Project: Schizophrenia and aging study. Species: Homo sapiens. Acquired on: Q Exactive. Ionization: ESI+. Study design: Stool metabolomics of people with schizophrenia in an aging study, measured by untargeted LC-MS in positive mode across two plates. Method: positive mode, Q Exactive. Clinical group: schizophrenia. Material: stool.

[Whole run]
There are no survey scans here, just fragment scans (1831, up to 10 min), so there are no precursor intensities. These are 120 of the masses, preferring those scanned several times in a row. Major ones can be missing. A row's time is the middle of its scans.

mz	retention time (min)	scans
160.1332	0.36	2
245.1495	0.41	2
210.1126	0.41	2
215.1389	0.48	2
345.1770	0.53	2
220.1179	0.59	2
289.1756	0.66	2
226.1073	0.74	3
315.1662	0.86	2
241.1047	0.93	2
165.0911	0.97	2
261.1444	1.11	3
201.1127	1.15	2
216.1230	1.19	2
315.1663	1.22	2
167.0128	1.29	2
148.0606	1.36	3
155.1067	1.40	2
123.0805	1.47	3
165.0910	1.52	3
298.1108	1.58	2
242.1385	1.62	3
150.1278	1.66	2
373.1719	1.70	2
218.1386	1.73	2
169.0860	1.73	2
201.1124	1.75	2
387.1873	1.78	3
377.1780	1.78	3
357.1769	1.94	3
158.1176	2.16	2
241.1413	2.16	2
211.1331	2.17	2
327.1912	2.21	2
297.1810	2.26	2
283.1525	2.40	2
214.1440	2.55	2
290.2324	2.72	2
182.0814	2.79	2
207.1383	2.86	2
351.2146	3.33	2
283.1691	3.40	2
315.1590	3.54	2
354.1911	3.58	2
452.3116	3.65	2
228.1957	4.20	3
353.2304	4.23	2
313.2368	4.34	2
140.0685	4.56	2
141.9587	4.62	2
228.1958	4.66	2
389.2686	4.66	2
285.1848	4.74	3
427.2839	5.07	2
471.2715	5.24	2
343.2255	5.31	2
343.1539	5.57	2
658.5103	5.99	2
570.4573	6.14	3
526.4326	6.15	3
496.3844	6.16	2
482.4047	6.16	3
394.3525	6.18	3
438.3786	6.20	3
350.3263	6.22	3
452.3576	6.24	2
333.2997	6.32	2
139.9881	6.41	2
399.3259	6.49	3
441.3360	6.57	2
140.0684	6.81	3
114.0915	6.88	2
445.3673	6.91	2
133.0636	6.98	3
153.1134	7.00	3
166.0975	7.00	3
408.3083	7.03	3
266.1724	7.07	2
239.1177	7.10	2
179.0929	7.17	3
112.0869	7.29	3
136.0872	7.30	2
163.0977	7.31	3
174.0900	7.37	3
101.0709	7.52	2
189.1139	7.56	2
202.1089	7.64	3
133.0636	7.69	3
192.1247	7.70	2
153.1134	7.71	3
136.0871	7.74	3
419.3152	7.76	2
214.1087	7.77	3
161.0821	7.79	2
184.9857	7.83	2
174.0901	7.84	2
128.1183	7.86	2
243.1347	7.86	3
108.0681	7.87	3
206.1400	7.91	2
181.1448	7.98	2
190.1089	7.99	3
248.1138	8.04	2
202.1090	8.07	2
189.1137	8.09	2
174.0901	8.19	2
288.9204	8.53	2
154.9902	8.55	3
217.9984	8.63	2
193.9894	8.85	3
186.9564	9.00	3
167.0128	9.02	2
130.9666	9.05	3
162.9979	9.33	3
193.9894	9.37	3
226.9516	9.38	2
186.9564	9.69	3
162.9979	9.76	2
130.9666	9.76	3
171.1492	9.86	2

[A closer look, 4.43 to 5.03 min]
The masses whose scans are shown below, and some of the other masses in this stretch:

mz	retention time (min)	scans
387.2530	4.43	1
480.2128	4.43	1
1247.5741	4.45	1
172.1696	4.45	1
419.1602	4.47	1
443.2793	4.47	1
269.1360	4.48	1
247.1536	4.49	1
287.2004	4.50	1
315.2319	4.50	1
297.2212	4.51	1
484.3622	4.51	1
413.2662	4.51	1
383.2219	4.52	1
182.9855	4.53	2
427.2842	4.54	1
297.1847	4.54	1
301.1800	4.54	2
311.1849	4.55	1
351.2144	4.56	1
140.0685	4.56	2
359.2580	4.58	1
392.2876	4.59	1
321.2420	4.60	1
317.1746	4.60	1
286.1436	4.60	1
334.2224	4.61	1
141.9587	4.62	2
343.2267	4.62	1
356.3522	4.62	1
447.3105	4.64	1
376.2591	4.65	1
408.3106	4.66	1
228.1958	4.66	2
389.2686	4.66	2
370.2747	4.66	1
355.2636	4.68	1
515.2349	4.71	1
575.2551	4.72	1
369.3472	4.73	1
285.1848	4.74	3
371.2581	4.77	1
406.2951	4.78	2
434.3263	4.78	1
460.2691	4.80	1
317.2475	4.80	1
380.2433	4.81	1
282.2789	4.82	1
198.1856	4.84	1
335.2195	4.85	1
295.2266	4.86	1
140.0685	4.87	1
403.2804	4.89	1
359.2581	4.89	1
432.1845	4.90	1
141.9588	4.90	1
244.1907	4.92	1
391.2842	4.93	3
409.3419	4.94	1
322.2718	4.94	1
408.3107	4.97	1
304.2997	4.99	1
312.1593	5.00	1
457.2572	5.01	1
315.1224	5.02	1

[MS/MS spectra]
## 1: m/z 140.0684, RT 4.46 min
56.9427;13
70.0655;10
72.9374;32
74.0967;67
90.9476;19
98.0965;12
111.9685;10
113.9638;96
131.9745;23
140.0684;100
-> Small ions: 70.0655 C4H8N+.

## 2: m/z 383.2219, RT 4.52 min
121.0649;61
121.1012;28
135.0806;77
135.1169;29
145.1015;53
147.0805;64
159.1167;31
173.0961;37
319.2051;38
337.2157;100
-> The ion is best explained as C24H31O4+.
Peak formulas, by exact mass:
- 337.2157 C23H29O2+ (CH2O2 lost)
- 319.2051 C23H27O+ (CH2O2 + H2O lost)
- 173.0961 C12H13O+
- 159.1167 C12H15+
- 147.0805 C10H11O+
- 145.1015 C11H13+
- 135.1169 C10H15+
- 135.0806 C9H11O+
- 121.1012 C9H13+
- 121.0649 C8H9O+

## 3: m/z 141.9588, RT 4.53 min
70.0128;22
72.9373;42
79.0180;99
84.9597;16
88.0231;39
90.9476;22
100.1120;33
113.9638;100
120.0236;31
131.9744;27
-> Likely iron adduct ion: FeC3H4NO2+.

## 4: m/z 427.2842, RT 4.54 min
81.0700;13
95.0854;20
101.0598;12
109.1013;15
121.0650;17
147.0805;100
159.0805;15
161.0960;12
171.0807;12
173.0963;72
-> Ion formula probably C27H39O4+.
Peak formulas, by exact mass:
- 173.0963 C12H13O+
- 171.0807 C12H11O+
- 161.0960 C11H13O+
- 159.0805 C11H11O+
- 147.0805 C10H11O+
- 121.0650 C8H9O+
- 109.1013 C8H13+
- 101.0598 C5H9O2+
- 95.0854 C7H11+
- 81.0700 C6H9+

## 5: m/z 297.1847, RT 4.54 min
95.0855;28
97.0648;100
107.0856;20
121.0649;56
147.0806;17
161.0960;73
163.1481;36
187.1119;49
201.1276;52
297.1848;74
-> Composition C20H25O2+; not identified further.
Peak formulas, by exact mass:
- 297.1848 precursor
- 201.1276 C14H17O+ (C6H8O lost)
- 187.1119 C13H15O+
- 163.1481 C12H19+
- 161.0960 C11H13O+
- 147.0806 C10H11O+
- 121.0649 C8H9O+
- 107.0856 C8H11+
- 97.0648 C6H9O+
- 95.0855 C7H11+

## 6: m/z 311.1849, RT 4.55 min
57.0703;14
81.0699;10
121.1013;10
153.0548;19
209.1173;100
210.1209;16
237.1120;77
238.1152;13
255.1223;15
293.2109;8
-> Ion formula probably C17H27O5+.
Peak formulas, by exact mass:
- 255.1223 C13H19O5+ (C4H8 lost)
- 237.1120 C13H17O4+ (C4H10O lost)
- 209.1173 C12H17O3+
- 153.0548 C8H9O3+
- 121.1013 C9H13+
- 81.0699 C6H9+
- 57.0703 C4H9+

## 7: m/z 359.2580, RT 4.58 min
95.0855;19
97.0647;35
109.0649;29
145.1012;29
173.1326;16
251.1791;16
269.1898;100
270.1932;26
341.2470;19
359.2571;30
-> Composition C23H35O3+; not identified further. Likely class: Steroids and steroid derivatives.
Peak formulas, by exact mass:
- 359.2571 precursor
- 341.2470 C23H33O2+ (H2O lost)
- 269.1898 C19H25O+ (C4H10O2 lost)
- 173.1326 C13H17+
- 145.1012 C11H13+
- 109.0649 C7H9O+
- 97.0647 C6H9O+
- 95.0855 C7H11+

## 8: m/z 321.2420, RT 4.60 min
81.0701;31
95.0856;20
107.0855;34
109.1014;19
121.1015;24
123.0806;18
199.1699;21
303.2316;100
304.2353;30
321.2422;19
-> Composition C20H33O3+; not identified further.
Peak formulas, by exact mass:
- 321.2422 precursor
- 303.2316 C20H31O2+ (H2O lost)
- 199.1699 C12H23O2+
- 123.0806 C8H11O+
- 121.1015 C9H13+
- 109.1014 C8H13+
- 107.0855 C8H11+
- 95.0856 C7H11+
- 81.0701 C6H9+

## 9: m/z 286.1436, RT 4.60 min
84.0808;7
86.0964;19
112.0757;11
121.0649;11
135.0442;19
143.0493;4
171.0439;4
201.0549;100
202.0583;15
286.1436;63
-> Piperine, C17H19NO3, [M+H]+, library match (level 2). SMILES O=C(C=CC=Cc1ccc2c(c1)OCO2)N1CCCCC1 No standard was run, so an isomer is possible. (Alkaloids and derivatives).
Peak formulas, by exact mass:
- 286.1436 precursor
- 201.0549 C12H9O3+ (*C(=O)C=CC=Cc1ccc2c(c1)OCO2)
- 171.0439 C11H7O2+
- 143.0493 C10H7O+
- 135.0442 C8H7O2+
- 112.0757 C6H10NO+ (*C(=O)N1CCCCC1)
- 86.0964 C5H12N+ (*N1CCCCC1)
- 84.0808 C5H10N+ tetrahydropyridinium (piperidine type)

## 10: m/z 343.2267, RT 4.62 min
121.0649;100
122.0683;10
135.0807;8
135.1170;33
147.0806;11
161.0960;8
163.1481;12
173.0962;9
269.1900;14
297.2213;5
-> Likely formula C22H30O3 ([M+H]+, ion C22H31O3+). Likely class: Steroids and steroid derivatives.
Chance of each structure for C22H30O3 [M+H]+:
- 3-oxo-23,24-bisnorchola-1,4-dien-22-oate, CC(C(=O)O)C1CCC2C3CCC4=CC(=O)C=CC4(C)C3CCC12C (34%)
- other (66%)
Peak formulas, by exact mass:
- 297.2213 C21H29O+ (CH2O2 lost)
- 269.1900 C19H25O+ (C3H6O2 lost)
- 173.0962 C12H13O+
- 163.1481 C12H19+
- 161.0960 C11H13O+
- 147.0806 C10H11O+
- 135.1170 C10H15+
- 135.0807 C9H11O+
- 121.0649 C8H9O+

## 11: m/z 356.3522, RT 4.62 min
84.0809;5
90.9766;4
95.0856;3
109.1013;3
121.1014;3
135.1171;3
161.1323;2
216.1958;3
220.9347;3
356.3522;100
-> Ion formula probably C22H46NO2+.
Peak formulas, by exact mass:
- 356.3522 precursor
- 216.1958 C12H26NO2+
- 161.1323 C12H17+
- 135.1171 C10H15+
- 121.1014 C9H13+
- 109.1013 C8H13+
- 95.0856 C7H11+
- 84.0809 C5H10N+

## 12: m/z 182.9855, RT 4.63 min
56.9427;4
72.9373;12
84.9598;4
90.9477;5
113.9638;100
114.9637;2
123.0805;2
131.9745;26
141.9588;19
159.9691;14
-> Reads as inorganic or metal-containing ion.

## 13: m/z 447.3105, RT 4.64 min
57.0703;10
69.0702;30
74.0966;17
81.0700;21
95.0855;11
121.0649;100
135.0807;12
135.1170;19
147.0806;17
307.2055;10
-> Likely formula C27H42O5 ([M+H]+, ion C27H43O5+).
Peak formulas, by exact mass:
- 147.0806 C10H11O+
- 135.1170 C10H15+
- 135.0807 C9H11O+
- 121.0649 C8H9O+
- 95.0855 C7H11+
- 81.0700 C6H9+
- 69.0702 C5H9+
- 57.0703 C4H9+

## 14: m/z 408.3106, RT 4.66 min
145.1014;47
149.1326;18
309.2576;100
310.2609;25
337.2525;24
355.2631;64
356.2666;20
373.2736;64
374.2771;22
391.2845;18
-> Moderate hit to 12-Ketolithocholic acid, CC(CCC(=O)O)C1CCC2C3CCC4CC(O)CCC4(C)C3CC(=O)C12C; C24H38O4 as [M+NH4]+. The formula is firmer than the structure. Belongs to Lipids and lipid-like molecules > Steroids and steroid derivatives.
Peak formulas, by exact mass:
- 391.2845 C24H39O4+ (NH3 lost)
- 373.2736 C24H37O3+ (H2O + NH3 lost)
- 355.2631 C24H35O2+ (2 H2O + NH3 lost)
- 337.2525 C24H33O+
- 309.2576 C23H33+
- 149.1326 C11H17+
- 145.1014 C11H13+

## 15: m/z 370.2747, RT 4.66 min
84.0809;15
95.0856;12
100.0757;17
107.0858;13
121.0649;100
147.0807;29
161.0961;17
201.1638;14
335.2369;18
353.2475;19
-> Likely formula C24H35NO2 ([M+H]+, ion C24H36NO2+).
Chance of each structure for C24H35NO2 [M+H]+:
- CC(CCC(N)=O)C1CCC2C3CCC4=CC(=O)C=CC4(C)C3CCC12C (in silico) (19%)
- other (81%)
Peak formulas, by exact mass:
- 353.2475 C24H33O2+ (NH3 lost)
- 335.2369 C24H31O+ (H2O + NH3 lost)
- 201.1638 C15H21+
- 161.0961 C11H13O+
- 147.0807 C10H11O+
- 121.0649 C8H9O+
- 107.0858 C8H11+
- 100.0757 C5H10NO+
- 95.0856 C7H11+
- 84.0809 C5H10N+

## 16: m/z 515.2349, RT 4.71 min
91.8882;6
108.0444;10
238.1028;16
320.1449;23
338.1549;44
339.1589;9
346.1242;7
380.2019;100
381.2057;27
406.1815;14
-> Likely formula C31H31FN2O4 ([M+H]+, ion C31H32FN2O4+).
Chance of each structure for C31H31FN2O4 [M+H]+:
- CC(C)c1c(C(=O)Nc2ccc(O)cc2)c(-c2ccccc2)c(-c2ccc(F)cc2)n1CCCCC(=O)O (in silico) (16%)
- other (84%)
Peak formulas, by exact mass:
- 346.1242 C22H17FNO2+
- 320.1449 C21H19FNO+
- 238.1028 C16H13FN+
- 108.0444 C6H6NO+

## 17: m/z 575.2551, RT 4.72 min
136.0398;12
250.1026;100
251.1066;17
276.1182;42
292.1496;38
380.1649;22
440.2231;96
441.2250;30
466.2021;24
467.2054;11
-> [M+H]+ of C33H35FN2O6; probably para-Hydroxyatorvastatin, CC(C)c1c(C(=O)Nc2ccc(O)cc2)c(-c2ccccc2)c(-c2ccc(F)cc2)n1CCC(O)CC(O)CC(=O)O or a near isomer. Likely class: Pyrroles.
Chance of each structure for C33H35FN2O6 [M+H]+:
- para-Hydroxyatorvastatin, CC(C)c1c(C(=O)Nc2ccc(O)cc2)c(-c2ccccc2)c(-c2ccc(F)cc2)n1CCC(O)CC(O)CC(=O)O (43%)
- ortho-Hydroxyatorvastatin, CC(C)c1c(C(=O)Nc2ccccc2O)c(-c2ccccc2)c(-c2ccc(F)cc2)n1CCC(O)CC(O)CC(=O)O (29%)
- CC(C)c1c(C(=O)Nc2cccc(O)c2)c(-c2ccccc2)c(-c2ccc(F)cc2)n1CCC(O)CC(O)CC(=O)O (3%)
- other (25%)
Peak formulas, by exact mass:
- 292.1496 C20H19FN+
- 276.1182 C19H15FN+
- 250.1026 C17H13FN+

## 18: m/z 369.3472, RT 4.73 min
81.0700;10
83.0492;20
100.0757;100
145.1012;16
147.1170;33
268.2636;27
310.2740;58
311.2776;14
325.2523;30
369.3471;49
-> Neutral losses: C3H9N to 310.2740. Tentative formulas, best first: C22H45N2O2+ 0.53. The first would be C22H44N2O2 as [M+H]+. If C22H45N2O2+: assigned product ions: 310.2740 C19H36NO2+, 268.2636 C17H34NO+, 147.1170 C11H15+, 145.1012 C11H13+, 100.0757 C5H10NO+, 83.0492 C5H7O+, 81.0700 C6H9+.

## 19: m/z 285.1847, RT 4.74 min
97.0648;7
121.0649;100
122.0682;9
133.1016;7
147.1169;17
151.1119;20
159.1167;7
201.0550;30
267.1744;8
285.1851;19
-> [M+H]+ of C19H24O2, probably Androsta-1,4-Dien-3,17-Dione, CC12C=CC(=O)C=C1CCC1C2CCC2(C)C(=O)CCC12. Likely class: Steroids and steroid derivatives.
Chance of each structure for C19H24O2 [M+H]+:
- Androsta-1,4-Dien-3,17-Dione, CC12C=CC(=O)C=C1CCC1C2CCC2(C)C(=O)CCC12 (72%)
- CC12CCC3C(CCC4=CC(=O)C=CC43C)C1CC(=O)C2 (10%)
- other (18%)
Peak formulas, by exact mass:
- 285.1851 precursor
- 267.1744 C19H23O+ (H2O lost)
- 159.1167 C12H15+
- 151.1119 C10H15O+
- 147.1169 C11H15+
- 133.1016 C10H13+
- 121.0649 C8H9O+
- 97.0648 C6H9O+

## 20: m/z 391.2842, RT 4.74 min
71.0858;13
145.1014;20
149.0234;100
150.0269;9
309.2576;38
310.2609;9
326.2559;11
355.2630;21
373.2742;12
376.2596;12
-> C24H38O4, [M+H]+: 12-Ketolithocholic acid or an isomer (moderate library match). CC(CCC(=O)O)C1CCC2C3CCC4CC(O)CCC4(C)C3CC(=O)C12C. Class: Lipids and lipid-like molecules > Steroids and steroid derivatives.
Peak formulas, by exact mass:
- 373.2742 C24H37O3+ (H2O lost)
- 355.2630 C24H35O2+ (2 H2O lost)
- 309.2576 C23H33+
- 149.0234 C8H5O3+
- 145.1014 C11H13+

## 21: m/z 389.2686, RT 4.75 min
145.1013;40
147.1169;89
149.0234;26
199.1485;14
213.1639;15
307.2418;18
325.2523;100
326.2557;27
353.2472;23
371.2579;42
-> Composition C24H37O4+; not identified further. Likely class: Steroids and steroid derivatives.
Peak formulas, by exact mass:
- 371.2579 C24H35O3+ (H2O lost)
- 353.2472 C24H33O2+ (2 H2O lost)
- 325.2523 C23H33O+ (CH2O2 + H2O lost)
- 307.2418 C23H31+
- 213.1639 C16H21+
- 199.1485 C15H19+
- 149.0234 C8H5O3+
- 147.1169 C11H15+
- 145.1013 C11H13+

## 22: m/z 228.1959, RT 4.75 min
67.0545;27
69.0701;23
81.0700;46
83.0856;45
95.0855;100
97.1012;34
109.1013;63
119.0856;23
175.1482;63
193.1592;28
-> Composition C13H26NO2+; not identified further. Likely class: Fatty Acyls.
Peak formulas, by exact mass:
- 193.1592 C13H21O+ (H2O + NH3 lost)
- 175.1482 C13H19+ (2 H2O + NH3 lost)
- 119.0856 C9H11+
- 109.1013 C8H13+
- 97.1012 C7H13+
- 95.0855 C7H11+
- 83.0856 C6H11+
- 81.0700 C6H9+
- 69.0701 C5H9+
- 67.0545 C5H7+

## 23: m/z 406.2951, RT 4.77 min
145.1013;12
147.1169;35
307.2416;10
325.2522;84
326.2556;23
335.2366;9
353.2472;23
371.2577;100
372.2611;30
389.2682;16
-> Composition C24H40NO4+; not identified further. Likely class: Steroids and steroid derivatives.
Peak formulas, by exact mass:
- 389.2682 C24H37O4+ (NH3 lost)
- 371.2577 C24H35O3+ (H2O + NH3 lost)
- 353.2472 C24H33O2+ (2 H2O + NH3 lost)
- 335.2366 C24H31O+
- 325.2522 C23H33O+
- 307.2416 C23H31+
- 147.1169 C11H15+
- 145.1013 C11H13+

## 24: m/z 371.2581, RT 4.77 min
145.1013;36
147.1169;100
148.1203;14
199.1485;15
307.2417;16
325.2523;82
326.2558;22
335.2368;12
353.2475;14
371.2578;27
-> Composition C24H35O3+; not identified further. Likely class: Steroids and steroid derivatives.
Peak formulas, by exact mass:
- 371.2578 precursor
- 353.2475 C24H33O2+ (H2O lost)
- 335.2368 C24H31O+ (2 H2O lost)
- 325.2523 C23H33O+ (CH2O2 lost)
- 307.2417 C23H31+ (CH2O2 + H2O lost)
- 199.1485 C15H19+
- 147.1169 C11H15+
- 145.1013 C11H13+

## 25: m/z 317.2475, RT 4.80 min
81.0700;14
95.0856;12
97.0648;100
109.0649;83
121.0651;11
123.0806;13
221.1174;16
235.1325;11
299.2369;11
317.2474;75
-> Composition C21H33O2+; not identified further. Likely class: Steroids and steroid derivatives.
Peak formulas, by exact mass:
- 317.2474 precursor
- 299.2369 C21H31O+ (H2O lost)
- 123.0806 C8H11O+
- 121.0651 C8H9O+
- 109.0649 C7H9O+
- 97.0648 C6H9O+
- 95.0856 C7H11+
- 81.0700 C6H9+

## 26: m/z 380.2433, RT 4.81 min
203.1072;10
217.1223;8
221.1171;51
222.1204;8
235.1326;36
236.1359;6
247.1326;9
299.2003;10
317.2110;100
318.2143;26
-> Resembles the [M+NH4]+ spectrum of methyl (4aR)-5,6-dihydroxy-1,1-dimethyl-7-propan-2-yl-2,3,4,9,10,10a-hexahydrophenanthrene-4a-carboxylate (COC(=O)C12CCCC(C)(C)C1CCc1cc(C(C)C)c(O)c(O)c12, m/z 364.2482); the precursor differs by +O. Likely C21H30O5, observed as [M+NH4]+. The link is tentative.
Peak formulas, by exact mass:
- 317.2110 C20H29O3+ (CH5NO2 lost)
- 247.1326 C15H19O3+
- 235.1326 C14H19O3+
- 221.1171 C13H17O3+
- 217.1223 C14H17O2+
- 203.1072 C13H15O2+

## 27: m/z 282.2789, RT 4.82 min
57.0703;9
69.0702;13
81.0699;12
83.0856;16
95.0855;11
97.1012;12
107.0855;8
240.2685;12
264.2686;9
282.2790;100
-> Composition C18H36NO+; not identified further.
Peak formulas, by exact mass:
- 282.2790 precursor
- 264.2686 C18H34N+ (H2O lost)
- 240.2685 C16H34N+ (C2H2O lost)
- 107.0855 C8H11+
- 97.1012 C7H13+
- 95.0855 C7H11+
- 83.0856 C6H11+
- 81.0699 C6H9+
- 69.0702 C5H9+
- 57.0703 C4H9+

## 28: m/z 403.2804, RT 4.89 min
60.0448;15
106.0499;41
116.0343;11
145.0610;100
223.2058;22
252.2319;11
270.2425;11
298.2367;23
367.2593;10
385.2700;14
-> Likely formula C20H38N2O6 ([M+H]+, ion C20H39N2O6+). Likely class: Carboxylic acids and derivatives.
Chance of each structure for C20H38N2O6 [M+H]+:
- CC(C)CCCCCCCCCC(O)CC(=O)NCC(=O)NC(CO)C(=O)O (in silico) (12%)
- CCCCCCCCCCCCC(O)CC(=O)NCC(=O)NC(CO)C(=O)O (in silico) (6%)
- other (82%)
Peak formulas, by exact mass:
- 385.2700 C20H37N2O5+ (H2O lost)
- 367.2593 C20H35N2O4+ (2 H2O lost)
- 270.2425 C16H32NO2+
- 252.2319 C16H30NO+
- 223.2058 C15H27O+
- 145.0610 C5H9N2O3+
- 116.0343 C4H6NO3+
- 106.0499 C3H8NO3+
- 60.0448 C2H6NO+

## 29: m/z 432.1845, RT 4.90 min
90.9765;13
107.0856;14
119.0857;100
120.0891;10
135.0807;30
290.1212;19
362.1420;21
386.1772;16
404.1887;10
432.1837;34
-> Small ions: 135.0807 C9H11O+, 119.0857 C9H11+, 107.0856 C8H11+.

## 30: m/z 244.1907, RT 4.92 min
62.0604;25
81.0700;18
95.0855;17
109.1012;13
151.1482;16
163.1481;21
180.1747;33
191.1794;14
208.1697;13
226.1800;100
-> Likely formula C13H25NO3 ([M+H]+, ion C13H26NO3+). Likely class: Fatty Acyls.
Chance of each structure for C13H25NO3 [M+H]+:
- 13-amino-13-oxotridecanoic acid, NC(=O)CCCCCCCCCCCC(=O)O (in silico) (21%)
- other (79%)
Peak formulas, by exact mass:
- 226.1800 C13H24NO2+ (H2O lost)
- 208.1697 C13H22NO+ (2 H2O lost)
- 180.1747 C12H22N+ (CH2O2 + H2O lost)
- 163.1481 C12H19+
- 151.1482 C11H19+ (C2H7NO3 lost)
- 109.1012 C8H13+
- 95.0855 C7H11+
- 81.0700 C6H9+
- 62.0604 C2H8NO+

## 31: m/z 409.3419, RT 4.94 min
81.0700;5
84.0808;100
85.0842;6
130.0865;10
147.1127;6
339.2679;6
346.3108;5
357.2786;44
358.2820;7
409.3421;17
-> Probably FA 18:2 amide of lysine, C24H44N2O3, as [M+H]+.
Peak formulas, by exact mass:
- 409.3421 precursor
- 346.3108 C23H40NO+ (CH5NO2 lost)
- 147.1127 C6H15N2O2+
- 130.0865 C6H12NO2+
- 84.0808 C5H10N+
- 81.0700 C6H9+

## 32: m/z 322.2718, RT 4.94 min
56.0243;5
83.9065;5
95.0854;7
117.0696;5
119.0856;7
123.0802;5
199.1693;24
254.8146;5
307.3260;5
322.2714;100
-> Composition C18H37NNaO2+; not identified further. Another ion of the same compound would help confirm this.
Peak formulas, by exact mass:
- 322.2714 precursor
- 199.1693 C12H23O2+
- 123.0802 C8H11O+
- 119.0856 C9H11+
- 95.0854 C7H11+

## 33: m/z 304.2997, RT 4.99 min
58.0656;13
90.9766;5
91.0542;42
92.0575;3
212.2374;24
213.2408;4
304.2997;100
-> Composition C21H38N+; not identified further. Likely class: Benzene and substituted derivatives.
Peak formulas, by exact mass:
- 304.2997 precursor
- 212.2374 C14H30N+ (C7H8 lost)
- 91.0542 C7H7+
- 58.0656 C3H8N+

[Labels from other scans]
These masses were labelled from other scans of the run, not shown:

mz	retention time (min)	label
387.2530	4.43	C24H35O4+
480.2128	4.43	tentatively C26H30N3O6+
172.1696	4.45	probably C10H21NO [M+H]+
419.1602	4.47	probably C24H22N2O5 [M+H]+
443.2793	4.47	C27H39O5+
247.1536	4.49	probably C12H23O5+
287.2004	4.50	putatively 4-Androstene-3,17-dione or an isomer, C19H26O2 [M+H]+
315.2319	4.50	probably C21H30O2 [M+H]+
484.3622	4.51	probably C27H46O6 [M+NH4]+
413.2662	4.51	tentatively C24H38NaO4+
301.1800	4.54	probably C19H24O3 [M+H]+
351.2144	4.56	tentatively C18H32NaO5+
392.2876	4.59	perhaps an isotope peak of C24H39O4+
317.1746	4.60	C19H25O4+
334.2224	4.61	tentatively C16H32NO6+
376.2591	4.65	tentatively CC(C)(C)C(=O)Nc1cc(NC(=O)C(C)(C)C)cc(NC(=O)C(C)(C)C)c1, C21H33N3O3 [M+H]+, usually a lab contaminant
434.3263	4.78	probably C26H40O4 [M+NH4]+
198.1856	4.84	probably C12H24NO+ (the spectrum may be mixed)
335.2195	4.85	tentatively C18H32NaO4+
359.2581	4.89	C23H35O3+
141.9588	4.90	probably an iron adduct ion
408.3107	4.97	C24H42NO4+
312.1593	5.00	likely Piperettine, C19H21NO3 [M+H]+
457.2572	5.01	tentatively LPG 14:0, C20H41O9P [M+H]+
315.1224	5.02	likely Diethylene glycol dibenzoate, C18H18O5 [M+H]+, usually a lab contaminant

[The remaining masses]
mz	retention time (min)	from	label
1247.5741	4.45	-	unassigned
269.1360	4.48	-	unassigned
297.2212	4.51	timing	probably [M+H-H2O]+ of the molecule that gives 315.2319 (C21H30O2)
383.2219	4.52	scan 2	C24H31O4+
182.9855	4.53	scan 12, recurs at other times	probably an inorganic or metal-containing ion (perhaps background, or a peak's tail)
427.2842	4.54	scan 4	tentatively C27H39O4+
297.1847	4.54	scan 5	C20H25O2+
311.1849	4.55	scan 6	tentatively C17H27O5+
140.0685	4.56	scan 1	unassigned
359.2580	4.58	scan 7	C23H35O3+
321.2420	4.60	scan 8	C20H33O3+
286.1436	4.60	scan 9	putatively Piperine, C17H19NO3 [M+H]+
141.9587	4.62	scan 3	probably an iron adduct ion
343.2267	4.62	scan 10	probably C22H30O3 [M+H]+
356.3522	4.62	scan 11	tentatively C22H46NO2+
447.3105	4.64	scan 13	probably C27H42O5 [M+H]+
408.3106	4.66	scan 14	tentatively 12-Ketolithocholic acid or an isomer, C24H38O4 [M+NH4]+
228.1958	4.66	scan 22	C13H26NO2+
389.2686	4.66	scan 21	C24H37O4+
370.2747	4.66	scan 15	probably C24H35NO2 [M+H]+
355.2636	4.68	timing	probably [M+H-2H2O]+ of the molecule that gives 408.3106 (tentatively 12-Ketolithocholic acid or an isomer)
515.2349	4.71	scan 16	probably C31H31FN2O4 [M+H]+
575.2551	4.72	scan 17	likely para-Hydroxyatorvastatin or an isomer, C33H35FN2O6 [M+H]+
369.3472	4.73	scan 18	unassigned
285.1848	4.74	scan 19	likely Androsta-1,4-Dien-3,17-Dione, C19H24O2 [M+H]+
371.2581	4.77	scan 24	C24H35O3+
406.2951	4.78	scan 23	C24H40NO4+
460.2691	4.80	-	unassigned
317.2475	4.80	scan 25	C21H33O2+
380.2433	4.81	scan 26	probably C21H30O5 [M+NH4]+
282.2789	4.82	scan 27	C18H36NO+
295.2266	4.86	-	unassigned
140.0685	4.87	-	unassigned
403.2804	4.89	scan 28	probably C20H38N2O6 [M+H]+
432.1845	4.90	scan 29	unassigned
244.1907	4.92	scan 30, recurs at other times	probably C13H25NO3 [M+H]+ (perhaps background, or a peak's tail)
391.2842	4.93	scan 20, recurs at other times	tentatively 12-Ketolithocholic acid or an isomer, C24H38O4 [M+H]+ (perhaps background, or a peak's tail)
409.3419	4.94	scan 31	likely FA 18:2 amide of lysine, C24H44N2O3 [M+H]+
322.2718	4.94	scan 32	probably C18H37NNaO2+
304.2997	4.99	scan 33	C21H38N+

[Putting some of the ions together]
- At 4.50 min, 2 masses probably come from one molecule, C21H30O2: 315.2319 [M+H]+ and 297.2212 [M+H-H2O]+.
- At 4.66 min, 2 masses probably come from one molecule, tentatively 12-Ketolithocholic acid or an isomer (C24H38O4): 408.3106 [M+NH4]+ and 355.2636 [M+H-2H2O]+.